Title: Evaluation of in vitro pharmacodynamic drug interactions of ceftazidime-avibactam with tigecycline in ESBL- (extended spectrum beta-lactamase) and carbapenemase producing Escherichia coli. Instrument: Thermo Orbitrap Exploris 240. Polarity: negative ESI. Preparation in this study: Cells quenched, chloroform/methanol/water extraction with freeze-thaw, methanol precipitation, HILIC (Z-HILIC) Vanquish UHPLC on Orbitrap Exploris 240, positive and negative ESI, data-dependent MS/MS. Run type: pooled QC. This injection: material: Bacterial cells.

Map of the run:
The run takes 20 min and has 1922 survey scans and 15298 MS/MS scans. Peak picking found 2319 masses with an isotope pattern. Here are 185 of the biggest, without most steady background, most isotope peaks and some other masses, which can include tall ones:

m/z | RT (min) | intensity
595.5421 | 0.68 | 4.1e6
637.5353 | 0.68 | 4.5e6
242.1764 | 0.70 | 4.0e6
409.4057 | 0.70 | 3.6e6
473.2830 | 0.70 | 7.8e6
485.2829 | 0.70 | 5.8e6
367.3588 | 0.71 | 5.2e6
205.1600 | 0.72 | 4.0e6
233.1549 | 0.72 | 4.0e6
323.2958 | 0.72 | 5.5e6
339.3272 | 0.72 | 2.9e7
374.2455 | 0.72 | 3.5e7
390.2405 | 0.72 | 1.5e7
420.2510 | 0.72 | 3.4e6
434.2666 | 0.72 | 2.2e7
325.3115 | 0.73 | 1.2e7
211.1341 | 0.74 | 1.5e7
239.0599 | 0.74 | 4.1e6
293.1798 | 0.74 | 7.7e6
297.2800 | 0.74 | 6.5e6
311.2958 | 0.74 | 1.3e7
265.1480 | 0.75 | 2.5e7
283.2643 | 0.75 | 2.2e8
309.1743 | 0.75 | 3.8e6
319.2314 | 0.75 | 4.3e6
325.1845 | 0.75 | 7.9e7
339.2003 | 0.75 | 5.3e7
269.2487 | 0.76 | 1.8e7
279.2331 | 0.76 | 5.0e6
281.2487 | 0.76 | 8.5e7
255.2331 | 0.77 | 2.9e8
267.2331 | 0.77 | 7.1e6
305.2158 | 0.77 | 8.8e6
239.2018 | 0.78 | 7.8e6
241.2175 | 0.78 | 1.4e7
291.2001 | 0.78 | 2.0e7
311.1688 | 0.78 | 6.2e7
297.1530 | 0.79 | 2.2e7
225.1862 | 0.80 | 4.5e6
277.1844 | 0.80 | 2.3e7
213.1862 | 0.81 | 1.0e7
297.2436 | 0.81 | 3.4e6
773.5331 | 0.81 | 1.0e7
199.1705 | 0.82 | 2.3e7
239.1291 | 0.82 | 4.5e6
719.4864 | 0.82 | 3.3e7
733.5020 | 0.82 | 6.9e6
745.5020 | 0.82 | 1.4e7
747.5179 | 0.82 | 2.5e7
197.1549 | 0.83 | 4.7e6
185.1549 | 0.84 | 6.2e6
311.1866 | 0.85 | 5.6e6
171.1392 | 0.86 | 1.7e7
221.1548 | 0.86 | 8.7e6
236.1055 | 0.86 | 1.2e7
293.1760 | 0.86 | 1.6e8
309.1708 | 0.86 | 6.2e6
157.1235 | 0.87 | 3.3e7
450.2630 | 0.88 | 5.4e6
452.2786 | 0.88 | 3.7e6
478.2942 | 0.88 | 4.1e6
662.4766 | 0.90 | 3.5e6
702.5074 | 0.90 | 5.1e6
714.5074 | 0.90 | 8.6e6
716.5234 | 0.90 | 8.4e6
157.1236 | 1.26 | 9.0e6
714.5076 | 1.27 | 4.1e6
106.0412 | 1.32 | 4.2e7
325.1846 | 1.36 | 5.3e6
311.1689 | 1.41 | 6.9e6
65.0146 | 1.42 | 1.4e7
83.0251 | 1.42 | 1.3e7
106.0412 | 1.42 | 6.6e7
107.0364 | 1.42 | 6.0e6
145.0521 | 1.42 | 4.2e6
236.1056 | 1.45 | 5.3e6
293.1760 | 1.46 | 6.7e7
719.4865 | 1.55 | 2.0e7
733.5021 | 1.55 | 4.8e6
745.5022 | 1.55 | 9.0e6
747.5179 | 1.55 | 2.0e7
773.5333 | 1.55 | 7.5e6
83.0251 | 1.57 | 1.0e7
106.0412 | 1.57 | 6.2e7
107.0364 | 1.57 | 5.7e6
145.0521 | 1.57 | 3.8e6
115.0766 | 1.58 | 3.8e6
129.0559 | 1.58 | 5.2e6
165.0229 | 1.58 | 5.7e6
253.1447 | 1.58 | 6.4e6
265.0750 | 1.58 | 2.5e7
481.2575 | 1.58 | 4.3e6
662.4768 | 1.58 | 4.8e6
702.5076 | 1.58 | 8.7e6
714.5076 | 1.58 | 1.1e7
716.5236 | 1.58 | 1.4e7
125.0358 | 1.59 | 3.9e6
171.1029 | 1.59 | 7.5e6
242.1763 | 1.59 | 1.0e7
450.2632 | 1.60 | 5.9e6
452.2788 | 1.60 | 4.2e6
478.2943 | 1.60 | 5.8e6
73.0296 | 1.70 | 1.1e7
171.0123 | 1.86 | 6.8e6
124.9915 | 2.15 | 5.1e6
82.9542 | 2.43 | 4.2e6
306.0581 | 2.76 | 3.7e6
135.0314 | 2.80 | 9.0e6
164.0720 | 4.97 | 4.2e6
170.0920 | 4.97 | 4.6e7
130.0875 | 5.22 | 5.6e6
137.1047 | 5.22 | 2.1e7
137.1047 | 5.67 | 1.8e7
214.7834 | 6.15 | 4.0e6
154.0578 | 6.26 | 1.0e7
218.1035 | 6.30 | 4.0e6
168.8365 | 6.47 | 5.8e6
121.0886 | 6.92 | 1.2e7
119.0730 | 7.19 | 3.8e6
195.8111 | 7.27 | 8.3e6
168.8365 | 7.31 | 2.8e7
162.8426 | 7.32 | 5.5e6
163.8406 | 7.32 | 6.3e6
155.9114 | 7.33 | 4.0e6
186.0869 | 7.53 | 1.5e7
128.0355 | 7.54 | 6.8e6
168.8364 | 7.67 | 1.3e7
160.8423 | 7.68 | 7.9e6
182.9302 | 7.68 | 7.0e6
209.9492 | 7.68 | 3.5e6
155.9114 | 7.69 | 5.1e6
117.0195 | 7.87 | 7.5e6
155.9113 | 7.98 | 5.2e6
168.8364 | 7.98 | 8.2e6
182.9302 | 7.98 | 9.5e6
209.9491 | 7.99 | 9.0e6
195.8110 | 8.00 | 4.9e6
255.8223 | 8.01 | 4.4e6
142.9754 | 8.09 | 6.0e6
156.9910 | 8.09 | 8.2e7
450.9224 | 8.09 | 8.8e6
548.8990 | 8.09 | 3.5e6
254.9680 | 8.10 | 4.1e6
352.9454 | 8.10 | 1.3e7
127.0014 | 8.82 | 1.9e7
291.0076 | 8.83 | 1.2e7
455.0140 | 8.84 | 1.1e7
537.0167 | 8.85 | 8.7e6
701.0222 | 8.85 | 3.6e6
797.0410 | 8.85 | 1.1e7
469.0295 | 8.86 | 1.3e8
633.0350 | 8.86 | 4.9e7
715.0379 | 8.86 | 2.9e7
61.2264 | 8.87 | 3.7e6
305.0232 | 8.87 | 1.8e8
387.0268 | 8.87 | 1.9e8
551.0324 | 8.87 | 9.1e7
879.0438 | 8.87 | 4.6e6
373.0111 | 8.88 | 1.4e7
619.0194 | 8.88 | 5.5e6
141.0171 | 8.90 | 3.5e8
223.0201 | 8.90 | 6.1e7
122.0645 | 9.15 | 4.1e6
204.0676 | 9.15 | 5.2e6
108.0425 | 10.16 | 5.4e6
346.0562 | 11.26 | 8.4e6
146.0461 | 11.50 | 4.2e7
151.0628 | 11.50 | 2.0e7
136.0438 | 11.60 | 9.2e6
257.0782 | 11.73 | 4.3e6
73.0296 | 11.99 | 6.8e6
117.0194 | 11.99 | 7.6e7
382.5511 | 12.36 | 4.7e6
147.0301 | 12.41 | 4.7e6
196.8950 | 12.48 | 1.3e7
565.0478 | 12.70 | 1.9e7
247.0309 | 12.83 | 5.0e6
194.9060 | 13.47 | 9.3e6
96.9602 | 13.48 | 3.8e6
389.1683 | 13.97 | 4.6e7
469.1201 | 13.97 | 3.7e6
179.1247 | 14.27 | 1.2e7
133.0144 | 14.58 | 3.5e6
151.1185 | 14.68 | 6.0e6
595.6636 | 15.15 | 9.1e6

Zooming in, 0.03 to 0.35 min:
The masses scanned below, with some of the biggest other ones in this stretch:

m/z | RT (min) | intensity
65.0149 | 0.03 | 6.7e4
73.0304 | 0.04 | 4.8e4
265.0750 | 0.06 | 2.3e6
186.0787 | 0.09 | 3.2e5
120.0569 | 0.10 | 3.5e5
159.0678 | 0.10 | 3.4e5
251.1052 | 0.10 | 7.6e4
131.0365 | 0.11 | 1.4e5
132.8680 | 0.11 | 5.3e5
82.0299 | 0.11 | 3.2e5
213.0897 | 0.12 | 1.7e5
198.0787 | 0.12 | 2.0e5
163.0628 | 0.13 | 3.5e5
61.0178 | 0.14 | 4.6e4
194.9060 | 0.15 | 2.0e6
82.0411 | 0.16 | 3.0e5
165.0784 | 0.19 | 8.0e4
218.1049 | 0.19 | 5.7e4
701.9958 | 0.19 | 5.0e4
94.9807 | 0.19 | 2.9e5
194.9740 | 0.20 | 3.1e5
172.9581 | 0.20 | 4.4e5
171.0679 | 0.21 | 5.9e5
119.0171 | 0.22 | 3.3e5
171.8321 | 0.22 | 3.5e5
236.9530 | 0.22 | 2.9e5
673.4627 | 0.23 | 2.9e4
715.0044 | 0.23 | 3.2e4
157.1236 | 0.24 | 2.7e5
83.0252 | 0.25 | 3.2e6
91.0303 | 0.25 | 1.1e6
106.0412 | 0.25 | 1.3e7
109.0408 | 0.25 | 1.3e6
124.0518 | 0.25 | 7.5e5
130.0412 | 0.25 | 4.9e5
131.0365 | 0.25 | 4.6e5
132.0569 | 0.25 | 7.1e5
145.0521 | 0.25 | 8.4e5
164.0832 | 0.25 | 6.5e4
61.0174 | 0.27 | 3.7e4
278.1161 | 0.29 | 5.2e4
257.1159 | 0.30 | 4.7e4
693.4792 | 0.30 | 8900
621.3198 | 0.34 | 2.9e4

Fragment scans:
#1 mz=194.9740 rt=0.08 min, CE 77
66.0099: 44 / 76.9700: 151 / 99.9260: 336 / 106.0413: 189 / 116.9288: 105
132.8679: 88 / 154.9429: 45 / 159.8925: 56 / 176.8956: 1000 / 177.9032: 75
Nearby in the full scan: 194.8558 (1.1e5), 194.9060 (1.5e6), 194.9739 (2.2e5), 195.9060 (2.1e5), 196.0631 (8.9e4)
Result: Likely inorganic or metal-containing ion. Confidence 0.80. The spectrum may be mixed.

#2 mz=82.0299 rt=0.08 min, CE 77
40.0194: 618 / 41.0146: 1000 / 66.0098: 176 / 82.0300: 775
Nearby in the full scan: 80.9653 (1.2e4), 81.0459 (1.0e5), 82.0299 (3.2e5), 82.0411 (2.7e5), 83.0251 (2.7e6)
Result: Composition C4H4NO-; not identified further. May be an in-source fragment.

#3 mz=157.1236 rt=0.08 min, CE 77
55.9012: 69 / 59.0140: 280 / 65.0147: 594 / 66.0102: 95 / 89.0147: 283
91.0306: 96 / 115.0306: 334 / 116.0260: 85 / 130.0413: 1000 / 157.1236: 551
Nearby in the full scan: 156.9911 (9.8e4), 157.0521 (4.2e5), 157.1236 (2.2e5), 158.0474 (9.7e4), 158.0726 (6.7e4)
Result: C9H17O2-; most likely C9H18O2 as [M-H]-. No structure assigned. Some main peaks are unassigned, so the spectrum may be mixed. The spectrum may be mixed.

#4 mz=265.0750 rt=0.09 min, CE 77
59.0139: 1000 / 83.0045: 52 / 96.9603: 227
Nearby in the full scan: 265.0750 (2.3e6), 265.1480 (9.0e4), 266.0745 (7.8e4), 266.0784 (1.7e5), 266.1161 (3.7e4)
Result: Best ion formula, uncertain: C10H17O6S-. This scan alone may not settle the call. Confidence 0.87.
Annotated peaks:
59.0139 C2H3O2-
96.9603 HO4S-

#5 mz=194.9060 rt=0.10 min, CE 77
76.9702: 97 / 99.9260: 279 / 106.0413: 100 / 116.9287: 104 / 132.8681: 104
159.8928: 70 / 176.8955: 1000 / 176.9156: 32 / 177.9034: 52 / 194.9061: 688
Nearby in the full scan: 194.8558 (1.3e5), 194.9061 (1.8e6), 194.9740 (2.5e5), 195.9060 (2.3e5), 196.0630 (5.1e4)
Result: Likely inorganic or metal-containing ion. Confidence 0.80.

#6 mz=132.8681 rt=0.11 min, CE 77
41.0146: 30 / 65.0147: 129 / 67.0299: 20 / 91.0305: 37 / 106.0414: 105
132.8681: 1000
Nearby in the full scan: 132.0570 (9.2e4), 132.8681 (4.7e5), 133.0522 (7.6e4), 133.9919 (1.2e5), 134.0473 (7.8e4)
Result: Formula: undetermined. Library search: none.

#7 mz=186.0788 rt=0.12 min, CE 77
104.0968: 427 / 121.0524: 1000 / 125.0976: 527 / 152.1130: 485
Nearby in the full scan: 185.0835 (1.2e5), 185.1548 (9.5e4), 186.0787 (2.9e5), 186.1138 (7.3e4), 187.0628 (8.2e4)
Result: Best ion formula, uncertain: C9H8N5-.

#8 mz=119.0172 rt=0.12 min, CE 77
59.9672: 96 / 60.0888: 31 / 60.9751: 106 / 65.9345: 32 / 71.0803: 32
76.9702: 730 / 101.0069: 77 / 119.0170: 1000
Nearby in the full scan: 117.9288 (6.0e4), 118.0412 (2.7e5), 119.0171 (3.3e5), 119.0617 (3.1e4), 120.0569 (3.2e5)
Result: Best ion formula, uncertain: C4H7O2S-. Confidence 0.51. Likely class: Sulfonyls.
Annotated peaks:
60.9751 CHOS- loss of C3H6O
76.9702 CHO2S- loss of C3H6
101.0069 C4H5OS- loss of H2O
119.0170 C4H7O2S- precursor

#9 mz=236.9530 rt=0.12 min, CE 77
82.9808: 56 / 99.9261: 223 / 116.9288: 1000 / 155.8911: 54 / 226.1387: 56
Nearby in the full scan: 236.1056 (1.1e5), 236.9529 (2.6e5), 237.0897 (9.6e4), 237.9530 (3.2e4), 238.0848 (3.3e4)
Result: Likely inorganic or metal-containing ion. Confidence 0.65.

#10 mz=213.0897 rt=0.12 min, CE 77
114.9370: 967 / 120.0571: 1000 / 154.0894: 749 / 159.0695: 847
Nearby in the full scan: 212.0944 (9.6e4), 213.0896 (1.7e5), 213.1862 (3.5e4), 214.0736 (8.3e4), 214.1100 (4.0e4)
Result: Best ion formula, uncertain: C10H9N6-. This scan alone may not settle the call. Some main peaks are unassigned, so the spectrum may be mixed.

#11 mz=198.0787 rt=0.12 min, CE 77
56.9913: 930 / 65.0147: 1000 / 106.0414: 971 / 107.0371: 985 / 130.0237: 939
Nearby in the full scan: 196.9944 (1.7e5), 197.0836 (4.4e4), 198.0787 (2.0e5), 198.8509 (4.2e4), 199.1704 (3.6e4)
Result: C10H8N5-; most likely C10H9N5 as [M-H]-. No structure assigned. Confidence 0.76.
Chance of each structure for C10H9N5 [M-H]-:
4-(1H-pyrrol-2-yl)-1H-imidazo[4,5-c]pyridin-2-amine, Nc1nc2c(-c3ccc[nH]3)nccc2[nH]1 14%
5-amino-1-benzyltriazole-4-carbonitrile, N#Cc1nnn(Cc2ccccc2)c1N 4%
none of these 82%
Annotated peaks:
65.0147 C3HN2-
106.0414 C5H4N3- loss of C5H4N2
107.0371 C4H3N4- loss of C6H5N

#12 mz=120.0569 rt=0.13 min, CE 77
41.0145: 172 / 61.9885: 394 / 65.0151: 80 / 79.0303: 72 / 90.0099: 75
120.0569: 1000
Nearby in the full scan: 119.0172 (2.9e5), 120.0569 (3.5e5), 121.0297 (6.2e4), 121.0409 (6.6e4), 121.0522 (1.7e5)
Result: Composition C6H6N3-; not identified further. Confidence 0.97.
Annotated peaks:
65.0151 C3HN2- loss of C3H5N
79.0303 C4H3N2- loss of C2H3N
90.0099 C4N3- loss of C2H6
120.0569 C6H6N3- precursor

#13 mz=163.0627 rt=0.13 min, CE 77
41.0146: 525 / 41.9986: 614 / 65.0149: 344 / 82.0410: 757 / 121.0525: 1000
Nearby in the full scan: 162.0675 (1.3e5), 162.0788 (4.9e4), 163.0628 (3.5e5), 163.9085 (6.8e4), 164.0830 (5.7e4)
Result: C7H7N4O-; most likely C7H8N4O as [M-H]-. No structure assigned. Confidence 0.72.
Chance of each structure for C7H8N4O [M-H]-:
2,5-dimethyl-1H-[1,2,4]triazolo[1,5-a]pyrimidin-7-one, Cc1cc(=O)n2[nH]c(C)nc2n1 9%
3,7-dimethyl-1H-[1,2,4]triazolo[4,3-a]pyrimidin-5-one, Cc1cc(=O)n2c(C)n[nH]c2n1 3%
none of these 88%
Annotated peaks:
41.9986 CNO-
65.0149 C3HN2- loss of C4H6N2O
82.0410 C3H4N3- loss of C4H3NO
121.0525 C5H5N4- loss of C2H2O

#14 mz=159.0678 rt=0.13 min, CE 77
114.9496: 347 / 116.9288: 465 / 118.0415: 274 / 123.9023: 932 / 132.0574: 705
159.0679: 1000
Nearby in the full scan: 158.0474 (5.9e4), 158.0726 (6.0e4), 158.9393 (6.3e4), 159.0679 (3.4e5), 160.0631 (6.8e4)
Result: Best ion formula, uncertain: C8H7N4-.

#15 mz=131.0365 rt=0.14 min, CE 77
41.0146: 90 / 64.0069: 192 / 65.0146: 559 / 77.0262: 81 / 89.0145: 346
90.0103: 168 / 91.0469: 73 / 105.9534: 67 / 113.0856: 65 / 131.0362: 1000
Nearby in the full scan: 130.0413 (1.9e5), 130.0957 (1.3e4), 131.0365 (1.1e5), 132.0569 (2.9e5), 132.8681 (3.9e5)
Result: Composition C6H3N4-; not identified further. Confidence 1.00.
Annotated peaks:
64.0069 C3N2-•
65.0146 C3HN2- loss of C3H2N2
77.0262 C5H3N-•
90.0103 C4N3- loss of C2H3N
131.0362 C6H3N4- precursor

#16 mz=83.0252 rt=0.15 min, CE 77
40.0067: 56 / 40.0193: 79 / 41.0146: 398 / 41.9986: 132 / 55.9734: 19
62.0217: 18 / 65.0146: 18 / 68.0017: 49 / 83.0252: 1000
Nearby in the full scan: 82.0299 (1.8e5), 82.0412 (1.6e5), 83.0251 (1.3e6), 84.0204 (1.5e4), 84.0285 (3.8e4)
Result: C3H3N2O-; most likely C3H4N2O as [M-H]-. No structure assigned. Confidence 0.98.
Chance of each structure for C3H4N2O [M-H]-:
N-cyanoacetamide, CC(=O)NC#N 25%
none of these 75%
Annotated peaks:
40.0193 C2H2N- loss of HNCO
41.9986 CNO- loss of C2H3N
65.0146 C3HN2- loss of H2O
68.0017 C2N2O-•
83.0252 C3H3N2O- precursor

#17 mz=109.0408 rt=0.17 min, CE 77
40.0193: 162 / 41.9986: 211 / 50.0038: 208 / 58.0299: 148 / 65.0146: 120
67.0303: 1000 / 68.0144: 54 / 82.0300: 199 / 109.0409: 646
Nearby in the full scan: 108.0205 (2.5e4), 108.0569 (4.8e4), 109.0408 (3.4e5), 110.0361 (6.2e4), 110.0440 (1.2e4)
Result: C5H5N2O-; most likely C5H6N2O as [M-H]-. No structure assigned. Confidence 0.99.
Chance of each structure for C5H6N2O [M-H]-:
N-[(Z)-2-cyanoethenyl]acetamide, CC(=O)NC=CC#N 31%
N-(1-cyanoethenyl)acetamide, C=C(C#N)NC(C)=O 8%
none of these 61%
Annotated peaks:
40.0193 C2H2N- loss of C3H3NO
41.9986 CNO- loss of C4H5N
50.0038 C3N- loss of C2H5NO
65.0146 C3HN2- loss of C2H4O
67.0303 C3H3N2- loss of C2H2O
68.0144 C3H2NO- loss of C2H3N
82.0300 C4H4NO- loss of HCN
109.0409 C5H5N2O- precursor

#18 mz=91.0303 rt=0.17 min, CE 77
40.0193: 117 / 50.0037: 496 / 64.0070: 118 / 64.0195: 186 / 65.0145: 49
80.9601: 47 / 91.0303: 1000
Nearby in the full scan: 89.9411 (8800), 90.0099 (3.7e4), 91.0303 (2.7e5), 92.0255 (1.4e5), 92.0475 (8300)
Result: Composition C5H3N2-; not identified further. Confidence 1.00.
Annotated peaks:
50.0037 C3N- loss of C2H3N
64.0070 C3N2-•
64.0195 C4H2N- loss of HCN
65.0145 C3HN2- loss of C2H2
91.0303 C5H3N2- precursor

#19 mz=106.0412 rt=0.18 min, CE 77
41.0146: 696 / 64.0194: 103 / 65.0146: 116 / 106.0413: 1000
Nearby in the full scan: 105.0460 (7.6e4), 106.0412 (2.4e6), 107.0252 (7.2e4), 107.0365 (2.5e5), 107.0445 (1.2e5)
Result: C5H4N3-; most likely C5H5N3 as [M-H]-. No structure assigned. Confidence 0.90.
Chance of each structure for C5H5N3 [M-H]-:
5-ethynyl-1H-imidazol-2-amine, C#Cc1cnc(N)[nH]1 11%
CC(CC#N)=NC#N (in silico) 4%
none of these 85%
Annotated peaks:
64.0194 C4H2N- loss of CH2N2
65.0146 C3HN2- loss of C2H3N
106.0413 C5H4N3- precursor

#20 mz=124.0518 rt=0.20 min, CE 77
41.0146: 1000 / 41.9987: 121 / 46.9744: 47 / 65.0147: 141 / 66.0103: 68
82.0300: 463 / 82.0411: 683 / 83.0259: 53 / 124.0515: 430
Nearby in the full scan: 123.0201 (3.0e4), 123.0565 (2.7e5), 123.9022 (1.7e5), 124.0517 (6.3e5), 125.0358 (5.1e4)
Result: Composition C5H6N3O-; not identified further. Confidence 1.00.
Annotated peaks:
41.9987 CNO- loss of C4H6N2
65.0147 C3HN2- loss of C2H5NO
82.0300 C4H4NO- loss of CH2N2
82.0411 C3H4N3- loss of C2H2O
83.0259 C3H3N2O- loss of C2H3N
124.0515 C5H6N3O- precursor

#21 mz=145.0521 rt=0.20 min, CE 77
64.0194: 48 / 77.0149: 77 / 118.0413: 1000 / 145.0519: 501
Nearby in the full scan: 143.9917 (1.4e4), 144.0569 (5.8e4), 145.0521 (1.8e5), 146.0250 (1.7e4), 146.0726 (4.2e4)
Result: C7H5N4-; most likely C7H6N4 as [M-H]-. No structure assigned. Confidence 0.99.
Annotated peaks:
64.0194 C4H2N- loss of C3H3N3
77.0149 C4HN2- loss of C3H4N2
118.0413 C6H4N3- loss of HCN
145.0519 C7H5N4- precursor

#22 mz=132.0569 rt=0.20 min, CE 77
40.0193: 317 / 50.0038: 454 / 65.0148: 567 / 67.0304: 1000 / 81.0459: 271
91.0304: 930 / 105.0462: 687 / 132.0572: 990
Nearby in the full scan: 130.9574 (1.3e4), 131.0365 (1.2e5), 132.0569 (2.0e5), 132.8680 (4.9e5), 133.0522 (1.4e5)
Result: Composition C7H6N3-; not identified further. Confidence 1.00.
Annotated peaks:
40.0193 C2H2N- loss of C5H4N2
50.0038 C3N- loss of C4H6N2
65.0148 C3HN2- loss of C4H5N
67.0304 C3H3N2- loss of C4H3N
91.0304 C5H3N2- loss of C2H3N
105.0462 C6H5N2- loss of HCN
132.0572 C7H6N3- precursor

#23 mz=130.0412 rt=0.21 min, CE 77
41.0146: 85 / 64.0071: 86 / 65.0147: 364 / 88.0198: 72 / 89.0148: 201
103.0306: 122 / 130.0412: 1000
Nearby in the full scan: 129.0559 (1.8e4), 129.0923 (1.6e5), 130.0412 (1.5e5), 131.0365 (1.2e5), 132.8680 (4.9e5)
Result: Composition C7H4N3-; not identified further. Confidence 1.00.
Annotated peaks:
64.0071 C3N2-•
65.0147 C3HN2- loss of C4H3N
130.0412 C7H4N3- precursor

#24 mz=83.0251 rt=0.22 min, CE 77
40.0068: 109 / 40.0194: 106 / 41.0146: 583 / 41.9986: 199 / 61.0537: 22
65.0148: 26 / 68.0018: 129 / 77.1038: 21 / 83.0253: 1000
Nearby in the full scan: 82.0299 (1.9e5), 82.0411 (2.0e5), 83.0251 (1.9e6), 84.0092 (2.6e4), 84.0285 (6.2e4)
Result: Composition C3H3N2O-; not identified further. Confidence 1.00.
Annotated peaks:
40.0194 C2H2N- loss of HNCO
41.9986 CNO- loss of C2H3N
65.0148 C3HN2- loss of H2O
68.0018 C2N2O-•
83.0253 C3H3N2O- precursor

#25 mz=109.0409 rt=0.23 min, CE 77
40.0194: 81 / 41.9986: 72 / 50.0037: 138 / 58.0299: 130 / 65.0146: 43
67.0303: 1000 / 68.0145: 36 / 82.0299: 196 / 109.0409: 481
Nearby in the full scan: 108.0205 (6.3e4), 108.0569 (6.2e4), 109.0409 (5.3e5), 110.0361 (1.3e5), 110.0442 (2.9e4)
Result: C5H5N2O-; most likely C5H6N2O as [M-H]-. No structure assigned. Confidence 0.99.
Chance of each structure for C5H6N2O [M-H]-:
N-[(Z)-2-cyanoethenyl]acetamide, CC(=O)NC=CC#N 31%
N-(1-cyanoethenyl)acetamide, C=C(C#N)NC(C)=O 8%
none of these 61%
Annotated peaks:
40.0194 C2H2N- loss of C3H3NO
41.9986 CNO- loss of C4H5N
50.0037 C3N- loss of C2H5NO
65.0146 C3HN2- loss of C2H4O
67.0303 C3H3N2- loss of C2H2O
82.0299 C4H4NO- loss of HCN
109.0409 C5H5N2O- precursor

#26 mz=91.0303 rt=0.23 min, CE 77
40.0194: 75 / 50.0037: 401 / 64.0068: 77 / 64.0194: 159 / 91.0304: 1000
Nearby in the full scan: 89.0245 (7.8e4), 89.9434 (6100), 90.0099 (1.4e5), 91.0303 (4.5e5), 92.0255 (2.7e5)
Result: C5H3N2-; most likely C5H4N2 as [M-H]-. No structure assigned. Confidence 0.98.
Chance of each structure for C5H4N2 [M-H]-:
Pyrrole-2-carbonitrile, N#Cc1ccc[nH]1 8%
1H-pyrrole-3-carbonitrile, N#Cc1cc[nH]c1 6%
none of these 86%
Annotated peaks:
50.0037 C3N- loss of C2H3N
64.0068 C3N2-•
64.0194 C4H2N- loss of HCN
91.0304 C5H3N2- precursor

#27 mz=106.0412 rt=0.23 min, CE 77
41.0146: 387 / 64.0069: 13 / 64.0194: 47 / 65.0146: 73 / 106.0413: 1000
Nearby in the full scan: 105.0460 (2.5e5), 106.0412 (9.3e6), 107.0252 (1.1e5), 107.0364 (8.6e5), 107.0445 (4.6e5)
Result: C5H4N3-; most likely C5H5N3 as [M-H]-. No structure assigned. Confidence 0.90.
Chance of each structure for C5H5N3 [M-H]-:
5-ethynyl-1H-imidazol-2-amine, C#Cc1cnc(N)[nH]1 11%
CC(CC#N)=NC#N (in silico) 4%
none of these 85%
Annotated peaks:
64.0194 C4H2N- loss of CH2N2
65.0146 C3HN2- loss of C2H3N
106.0413 C5H4N3- precursor

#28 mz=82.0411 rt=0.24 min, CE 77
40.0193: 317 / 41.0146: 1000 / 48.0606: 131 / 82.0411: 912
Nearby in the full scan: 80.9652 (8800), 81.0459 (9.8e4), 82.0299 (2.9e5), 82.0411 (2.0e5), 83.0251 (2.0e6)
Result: Composition C3H4N3-; not identified further. Confidence 0.96.
Annotated peaks:
40.0193 C2H2N- loss of CH2N2
82.0411 C3H4N3- precursor

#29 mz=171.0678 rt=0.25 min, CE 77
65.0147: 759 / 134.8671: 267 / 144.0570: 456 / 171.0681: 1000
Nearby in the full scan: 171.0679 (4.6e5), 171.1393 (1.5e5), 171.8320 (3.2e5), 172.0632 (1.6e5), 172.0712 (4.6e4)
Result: C9H7N4-; most likely C9H8N4 as [M-H]-. No structure assigned. Confidence 0.93.
Annotated peaks:
65.0147 C3HN2-
144.0570 C8H6N3- loss of HCN
171.0681 C9H7N4- precursor

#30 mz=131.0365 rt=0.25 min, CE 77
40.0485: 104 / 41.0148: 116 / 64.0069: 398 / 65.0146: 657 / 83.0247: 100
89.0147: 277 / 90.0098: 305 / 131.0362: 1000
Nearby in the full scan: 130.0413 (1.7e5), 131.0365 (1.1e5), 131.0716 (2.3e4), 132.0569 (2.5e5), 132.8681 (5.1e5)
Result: Composition C6H3N4-; not identified further. Confidence 1.00.
Annotated peaks:
64.0069 C3N2-•
65.0146 C3HN2- loss of C3H2N2
90.0098 C4N3- loss of C2H3N
131.0362 C6H3N4- precursor

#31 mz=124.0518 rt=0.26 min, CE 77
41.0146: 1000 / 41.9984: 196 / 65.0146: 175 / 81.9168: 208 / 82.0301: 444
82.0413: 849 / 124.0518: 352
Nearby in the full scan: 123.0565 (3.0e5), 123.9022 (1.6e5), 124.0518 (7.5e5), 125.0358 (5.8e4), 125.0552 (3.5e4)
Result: Composition C5H6N3O-; not identified further. Confidence 1.00.
Annotated peaks:
41.9984 CNO- loss of C4H6N2
65.0146 C3HN2- loss of C2H5NO
82.0301 C4H4NO- loss of CH2N2
82.0413 C3H4N3- loss of C2H2O
124.0518 C5H6N3O- precursor

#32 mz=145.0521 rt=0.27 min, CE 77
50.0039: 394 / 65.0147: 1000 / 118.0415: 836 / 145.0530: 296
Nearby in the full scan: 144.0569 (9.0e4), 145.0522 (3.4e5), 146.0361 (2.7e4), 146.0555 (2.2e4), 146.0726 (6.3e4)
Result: C7H5N4-; most likely C7H6N4 as [M-H]-. No structure assigned. Confidence 0.96.
Annotated peaks:
50.0039 C3N- loss of C4H5N3
65.0147 C3HN2- loss of C4H4N2
118.0415 C6H4N3- loss of HCN
145.0530 C7H5N4- precursor

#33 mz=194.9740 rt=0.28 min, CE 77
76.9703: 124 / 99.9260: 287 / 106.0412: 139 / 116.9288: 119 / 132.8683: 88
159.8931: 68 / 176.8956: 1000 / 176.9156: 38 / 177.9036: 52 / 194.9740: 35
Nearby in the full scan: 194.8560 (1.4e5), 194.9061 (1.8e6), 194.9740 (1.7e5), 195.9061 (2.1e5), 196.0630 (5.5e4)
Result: Likely inorganic or metal-containing ion. Confidence 0.80. The spectrum may be mixed.

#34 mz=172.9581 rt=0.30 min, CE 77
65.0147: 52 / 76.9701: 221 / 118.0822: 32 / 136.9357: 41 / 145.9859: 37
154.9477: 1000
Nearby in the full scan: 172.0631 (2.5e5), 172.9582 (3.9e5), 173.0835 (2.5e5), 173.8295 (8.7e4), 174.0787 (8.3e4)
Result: Composition C2H5O5S2-; not identified further. This scan alone may not settle the call. Confidence 0.91. The spectrum may be mixed.
Annotated peaks:
76.9701 CHO2S- loss of CH4O3S
154.9477 C2H3O4S2- loss of H2O

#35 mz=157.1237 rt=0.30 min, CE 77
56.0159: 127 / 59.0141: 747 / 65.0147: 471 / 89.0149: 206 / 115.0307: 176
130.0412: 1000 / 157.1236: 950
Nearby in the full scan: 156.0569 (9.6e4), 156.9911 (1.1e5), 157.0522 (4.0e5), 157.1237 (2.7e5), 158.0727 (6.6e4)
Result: C9H17O2-; most likely C9H18O2 as [M-H]-. No structure assigned. The spectrum may be mixed.

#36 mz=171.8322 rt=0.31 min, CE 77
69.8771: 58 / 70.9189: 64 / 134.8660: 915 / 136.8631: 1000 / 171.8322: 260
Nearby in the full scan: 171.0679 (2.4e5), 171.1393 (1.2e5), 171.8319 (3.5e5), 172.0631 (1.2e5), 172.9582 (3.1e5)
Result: Likely inorganic or metal-containing ion. This scan alone may not settle the call. Confidence 0.78.

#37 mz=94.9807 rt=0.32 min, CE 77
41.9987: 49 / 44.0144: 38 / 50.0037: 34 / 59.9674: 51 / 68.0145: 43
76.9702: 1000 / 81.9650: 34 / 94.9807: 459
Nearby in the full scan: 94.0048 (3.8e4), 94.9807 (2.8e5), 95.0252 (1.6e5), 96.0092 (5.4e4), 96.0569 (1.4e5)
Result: CH3O3S-; most likely CH4O3S as [M-H]-. No structure assigned. This scan alone may not settle the call. Confidence 0.72.
Chance of each structure for CH4O3S [M-H]-:
Methanesulfonic acid, CS(=O)(=O)O 29%
C=S(=O)(O)O 5%
hydroxymethanesulfinic acid, O=S(O)CO 3%
none of these 63%
Annotated peaks:
76.9702 CHO2S- loss of H2O
94.9807 CH3O3S- precursor

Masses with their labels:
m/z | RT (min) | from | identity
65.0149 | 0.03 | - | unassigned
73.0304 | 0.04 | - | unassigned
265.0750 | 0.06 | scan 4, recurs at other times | tentatively C10H17O6S- (perhaps background, or a peak's tail)
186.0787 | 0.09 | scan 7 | tentatively C9H8N5-
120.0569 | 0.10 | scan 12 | C6H6N3-
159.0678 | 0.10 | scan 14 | tentatively C8H7N4-
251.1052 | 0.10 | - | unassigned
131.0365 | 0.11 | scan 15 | C6H3N4-
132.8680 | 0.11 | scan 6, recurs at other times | unassigned (perhaps background, or a peak's tail)
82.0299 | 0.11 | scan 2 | probably C4H4NO-
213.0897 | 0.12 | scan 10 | tentatively C10H9N6- (the spectrum may be mixed)
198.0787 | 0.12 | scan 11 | probably C10H9N5 [M-H]-
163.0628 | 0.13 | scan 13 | probably C7H8N4O [M-H]-
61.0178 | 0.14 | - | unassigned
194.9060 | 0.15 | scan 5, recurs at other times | probably an inorganic or metal-containing ion (perhaps background, or a peak's tail)
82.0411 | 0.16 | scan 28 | C3H4N3-
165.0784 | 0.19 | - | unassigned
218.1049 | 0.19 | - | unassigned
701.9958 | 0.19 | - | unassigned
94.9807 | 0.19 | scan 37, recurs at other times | probably CH4O3S [M-H]- (perhaps background, or a peak's tail)
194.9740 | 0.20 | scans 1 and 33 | probably an inorganic or metal-containing ion
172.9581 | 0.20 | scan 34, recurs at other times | probably C2H5O5S2- (the spectrum may be mixed) (perhaps background, or a peak's tail)
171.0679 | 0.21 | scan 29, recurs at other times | probably C9H8N4 [M-H]- (perhaps background, or a peak's tail)
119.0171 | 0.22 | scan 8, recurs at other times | tentatively C4H7O2S- (perhaps background, or a peak's tail)
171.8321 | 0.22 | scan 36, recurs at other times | probably an inorganic or metal-containing ion (perhaps background, or a peak's tail)
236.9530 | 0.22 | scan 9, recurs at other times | probably an inorganic or metal-containing ion (perhaps background, or a peak's tail)
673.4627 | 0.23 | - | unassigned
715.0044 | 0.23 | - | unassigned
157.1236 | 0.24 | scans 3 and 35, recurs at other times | probably C9H18O2 [M-H]- (the spectrum may be mixed) (perhaps background, or a peak's tail)
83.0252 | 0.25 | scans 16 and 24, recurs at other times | probably C3H4N2O [M-H]- (perhaps background, or a peak's tail)
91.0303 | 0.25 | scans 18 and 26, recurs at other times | probably C5H4N2 [M-H]- (perhaps background, or a peak's tail)
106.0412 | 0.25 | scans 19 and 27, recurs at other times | probably C5H5N3 [M-H]- (perhaps background, or a peak's tail)
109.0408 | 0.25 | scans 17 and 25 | probably C5H6N2O [M-H]-
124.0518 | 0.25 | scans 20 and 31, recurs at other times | C5H6N3O- (perhaps background, or a peak's tail)
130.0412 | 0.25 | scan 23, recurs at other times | C7H4N3- (perhaps background, or a peak's tail)
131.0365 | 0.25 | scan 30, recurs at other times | C6H3N4- (perhaps background, or a peak's tail)
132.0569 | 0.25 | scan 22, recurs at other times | C7H6N3- (perhaps background, or a peak's tail)
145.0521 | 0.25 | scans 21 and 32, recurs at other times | probably C7H6N4 [M-H]- (perhaps background, or a peak's tail)
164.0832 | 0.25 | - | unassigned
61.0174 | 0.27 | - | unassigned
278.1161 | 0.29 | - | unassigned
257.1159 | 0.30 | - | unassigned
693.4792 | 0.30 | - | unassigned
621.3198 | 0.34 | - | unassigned